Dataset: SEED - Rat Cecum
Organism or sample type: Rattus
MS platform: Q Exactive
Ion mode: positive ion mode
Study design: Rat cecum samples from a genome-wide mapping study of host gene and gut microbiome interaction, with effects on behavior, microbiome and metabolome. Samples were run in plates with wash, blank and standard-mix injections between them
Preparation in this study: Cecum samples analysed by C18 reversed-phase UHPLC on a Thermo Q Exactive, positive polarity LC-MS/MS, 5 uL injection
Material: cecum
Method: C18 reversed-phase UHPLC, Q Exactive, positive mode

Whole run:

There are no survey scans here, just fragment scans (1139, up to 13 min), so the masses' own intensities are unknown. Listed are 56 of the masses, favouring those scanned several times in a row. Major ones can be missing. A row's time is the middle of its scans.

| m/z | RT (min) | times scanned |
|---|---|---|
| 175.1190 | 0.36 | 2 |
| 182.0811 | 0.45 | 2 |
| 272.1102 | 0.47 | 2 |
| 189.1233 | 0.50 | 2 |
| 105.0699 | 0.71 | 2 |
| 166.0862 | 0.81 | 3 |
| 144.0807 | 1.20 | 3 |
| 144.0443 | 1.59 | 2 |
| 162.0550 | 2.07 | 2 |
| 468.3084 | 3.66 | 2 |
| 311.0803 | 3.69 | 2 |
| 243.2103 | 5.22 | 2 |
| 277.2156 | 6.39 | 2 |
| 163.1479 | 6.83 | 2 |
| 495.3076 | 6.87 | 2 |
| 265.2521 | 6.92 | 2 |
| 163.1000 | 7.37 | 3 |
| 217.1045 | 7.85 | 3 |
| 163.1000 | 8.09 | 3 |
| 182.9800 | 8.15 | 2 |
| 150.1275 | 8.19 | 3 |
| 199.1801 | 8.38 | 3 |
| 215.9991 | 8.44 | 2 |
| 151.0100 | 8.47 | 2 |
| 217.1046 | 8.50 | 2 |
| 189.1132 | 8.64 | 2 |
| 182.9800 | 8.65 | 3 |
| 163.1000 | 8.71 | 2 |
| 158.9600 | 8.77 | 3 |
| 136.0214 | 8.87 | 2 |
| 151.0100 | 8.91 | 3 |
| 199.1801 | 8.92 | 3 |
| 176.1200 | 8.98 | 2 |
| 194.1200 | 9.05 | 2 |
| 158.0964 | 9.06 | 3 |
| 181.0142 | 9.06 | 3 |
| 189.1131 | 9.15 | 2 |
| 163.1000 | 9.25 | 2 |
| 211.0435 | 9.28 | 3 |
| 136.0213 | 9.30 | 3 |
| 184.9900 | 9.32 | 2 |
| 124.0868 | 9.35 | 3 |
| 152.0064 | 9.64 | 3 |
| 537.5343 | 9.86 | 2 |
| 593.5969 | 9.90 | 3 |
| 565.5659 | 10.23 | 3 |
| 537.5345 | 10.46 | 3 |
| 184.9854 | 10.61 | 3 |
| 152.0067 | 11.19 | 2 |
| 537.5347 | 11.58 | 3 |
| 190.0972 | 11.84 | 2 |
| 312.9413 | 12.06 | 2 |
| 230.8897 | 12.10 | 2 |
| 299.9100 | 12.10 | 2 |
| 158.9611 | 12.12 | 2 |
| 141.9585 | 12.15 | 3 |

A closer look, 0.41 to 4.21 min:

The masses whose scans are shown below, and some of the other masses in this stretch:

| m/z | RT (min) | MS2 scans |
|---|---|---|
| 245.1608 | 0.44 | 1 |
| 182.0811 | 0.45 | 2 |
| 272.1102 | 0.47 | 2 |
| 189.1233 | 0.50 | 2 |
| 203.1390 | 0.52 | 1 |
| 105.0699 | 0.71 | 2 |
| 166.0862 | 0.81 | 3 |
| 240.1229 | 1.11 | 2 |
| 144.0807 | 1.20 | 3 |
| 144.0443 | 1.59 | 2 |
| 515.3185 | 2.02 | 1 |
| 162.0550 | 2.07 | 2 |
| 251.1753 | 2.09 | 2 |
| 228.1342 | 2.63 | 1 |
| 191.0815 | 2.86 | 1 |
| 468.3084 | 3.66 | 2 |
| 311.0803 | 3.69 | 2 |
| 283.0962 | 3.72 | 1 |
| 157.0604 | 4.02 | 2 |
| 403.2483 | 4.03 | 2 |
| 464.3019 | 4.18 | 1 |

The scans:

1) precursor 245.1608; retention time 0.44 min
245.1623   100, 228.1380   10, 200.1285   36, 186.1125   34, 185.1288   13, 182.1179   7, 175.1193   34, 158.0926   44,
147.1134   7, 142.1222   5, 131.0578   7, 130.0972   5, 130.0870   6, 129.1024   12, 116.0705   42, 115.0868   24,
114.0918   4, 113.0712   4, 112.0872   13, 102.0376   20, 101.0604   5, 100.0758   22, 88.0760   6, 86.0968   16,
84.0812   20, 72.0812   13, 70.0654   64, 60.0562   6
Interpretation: Tentative: C4:0 N-Acyl Arginine (C10H20N4O3, [M+H]+), CCCC(=O)NC(CCCN=C(N)N)C(=O)O, or a close isomer.
Peak assignments:
  245.1623: C10H21N4O3+ (precursor)
  186.1125: C9H16NO3+
  185.1288: C9H17N2O2+
  175.1193: C6H15N4O2+
  158.0926: C6H12N3O2+
  142.1222: C8H16NO+
  130.0972: C5H12N3O+
  116.0705: C5H10NO2+
  115.0868: C5H11N2O+
  113.0712: C5H9N2O+
  112.0872: C5H10N3+
  100.0758: C5H10NO+
  88.0760: C4H10NO+
  72.0812: C4H10N+
  70.0654: C4H8N+

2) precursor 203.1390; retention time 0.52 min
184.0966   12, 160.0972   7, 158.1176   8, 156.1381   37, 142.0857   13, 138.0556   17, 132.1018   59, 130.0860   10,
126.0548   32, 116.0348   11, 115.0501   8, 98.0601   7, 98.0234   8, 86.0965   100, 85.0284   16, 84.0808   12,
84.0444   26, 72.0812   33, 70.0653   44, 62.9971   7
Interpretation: C9H19N2O3+; most likely C9H18N2O3 as [M+H]+. No structure assigned. Class: Carboxylic acids and derivatives.
Peak assignments:
  160.0972: C7H14NO3+
  158.1176: C8H16NO2+
  142.0857: C7H12NO2+
  132.1018: C6H14NO2+
  130.0860: C6H12NO2+
  126.0548: C6H8NO2+
  116.0348: C4H6NO3+
  115.0501: C4H7N2O2+
  98.0601: C5H8NO+
  98.0234: C4H4NO2+
  86.0965: C5H12N+
  85.0284: C4H5O2+
  84.0808: C5H10N+
  84.0444: C4H6NO+
  72.0812: C4H10N+
  70.0653: C4H8N+

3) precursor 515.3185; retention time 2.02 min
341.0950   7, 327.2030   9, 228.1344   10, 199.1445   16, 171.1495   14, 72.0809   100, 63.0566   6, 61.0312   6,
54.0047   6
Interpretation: C23H43N6O7+; most likely C23H42N6O7 as [M+H]+. No structure assigned.
Peak assignments:
  327.2030: C15H27N4O4+
  228.1344: C10H18N3O3+
  199.1445: C10H19N2O2+
  171.1495: C9H19N2O+
  72.0809: C4H10N+

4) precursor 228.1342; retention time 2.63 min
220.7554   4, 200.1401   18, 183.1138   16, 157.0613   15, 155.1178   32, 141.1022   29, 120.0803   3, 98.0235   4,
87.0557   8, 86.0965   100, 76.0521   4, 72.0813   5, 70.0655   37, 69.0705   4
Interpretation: Composition C10H18N3O3+; not identified further. This ion alone may not settle the call.
Peak assignments:
  200.1401: C9H18N3O2+
  157.0613: C6H9N2O3+
  155.1178: C8H15N2O+
  141.1022: C7H13N2O+
  87.0557: C3H7N2O+
  86.0965: C5H12N+
  72.0813: C4H10N+
  70.0655: C4H8N+
  69.0705: C5H9+

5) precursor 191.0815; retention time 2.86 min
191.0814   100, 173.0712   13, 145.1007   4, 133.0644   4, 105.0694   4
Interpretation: Composition C10H11N2O2+; not identified further. Possibly formed in the source.
Peak assignments:
  191.0814: C10H11N2O2+ (precursor)
  173.0712: C10H9N2O+
  133.0644: C9H9O+
  105.0694: C8H9+

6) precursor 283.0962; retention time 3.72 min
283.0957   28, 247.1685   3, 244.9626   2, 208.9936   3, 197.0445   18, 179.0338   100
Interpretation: Composition C17H15O4+; not identified further.
Peak assignments:
  283.0957: C17H15O4+ (precursor)
  179.0338: C9H7O4+

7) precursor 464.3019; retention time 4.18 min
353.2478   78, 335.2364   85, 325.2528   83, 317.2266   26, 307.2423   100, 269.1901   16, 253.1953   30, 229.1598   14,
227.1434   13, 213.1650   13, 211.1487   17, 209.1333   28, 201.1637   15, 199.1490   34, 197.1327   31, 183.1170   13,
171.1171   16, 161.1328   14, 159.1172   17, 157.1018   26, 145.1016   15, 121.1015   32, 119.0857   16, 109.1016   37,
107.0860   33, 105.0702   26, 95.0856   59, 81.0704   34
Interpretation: C26H42NO6+; most likely C26H41NO6 as [M+H]+. No structure assigned. Class: Steroids and steroid derivatives.
Peak assignments:
  353.2478: C24H33O2+
  335.2364: C24H31O+
  325.2528: C23H33O+
  317.2266: C24H29+
  307.2423: C23H31+
  269.1901: C19H25O+
  253.1953: C19H25+
  227.1434: C16H19O+
  211.1487: C16H19+
  209.1333: C16H17+
  201.1637: C15H21+
  199.1490: C15H19+
  197.1327: C15H17+
  183.1170: C14H15+
  171.1171: C13H15+
  161.1328: C12H17+
  159.1172: C12H15+
  157.1018: C12H13+
  145.1016: C11H13+
  121.1015: C9H13+
  119.0857: C9H11+
  109.1016: C8H13+
  107.0860: C8H11+
  105.0702: C8H9+
  95.0856: C7H11+
  81.0704: C6H9+
Candidates for C26H41NO6 [M+H]+, with the chance of each:
  CC(=CCC(=O)NCC(=O)O)C1CCC2C3C(O)C(O)C4CC(O)CCC4(C)C3CCC12C (in silico) (11%)
  other (89%)

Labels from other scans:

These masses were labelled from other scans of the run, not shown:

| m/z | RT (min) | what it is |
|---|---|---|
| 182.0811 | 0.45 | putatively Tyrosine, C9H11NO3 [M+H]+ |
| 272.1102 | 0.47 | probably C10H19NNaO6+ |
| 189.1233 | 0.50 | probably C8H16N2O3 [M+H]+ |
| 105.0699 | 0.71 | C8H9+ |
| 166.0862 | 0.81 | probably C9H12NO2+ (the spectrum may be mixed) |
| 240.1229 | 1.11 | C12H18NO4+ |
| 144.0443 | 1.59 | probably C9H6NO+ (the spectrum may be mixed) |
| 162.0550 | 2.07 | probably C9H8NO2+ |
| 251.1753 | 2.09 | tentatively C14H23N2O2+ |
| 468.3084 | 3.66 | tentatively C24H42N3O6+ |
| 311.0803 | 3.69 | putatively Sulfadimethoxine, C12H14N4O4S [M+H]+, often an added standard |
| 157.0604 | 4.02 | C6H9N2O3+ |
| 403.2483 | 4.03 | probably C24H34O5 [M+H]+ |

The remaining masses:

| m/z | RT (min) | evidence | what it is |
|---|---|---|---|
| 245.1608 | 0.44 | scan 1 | tentatively C4:0 N-Acyl Arginine or an isomer, C10H20N4O3 [M+H]+ |
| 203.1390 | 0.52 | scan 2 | probably C9H18N2O3 [M+H]+ |
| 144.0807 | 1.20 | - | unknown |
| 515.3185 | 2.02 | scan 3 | probably C23H42N6O7 [M+H]+ |
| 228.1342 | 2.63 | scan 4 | probably C10H18N3O3+ |
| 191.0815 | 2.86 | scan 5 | C10H11N2O2+ |
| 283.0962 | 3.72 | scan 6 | C17H15O4+ |
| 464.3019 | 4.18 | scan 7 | probably C26H41NO6 [M+H]+ |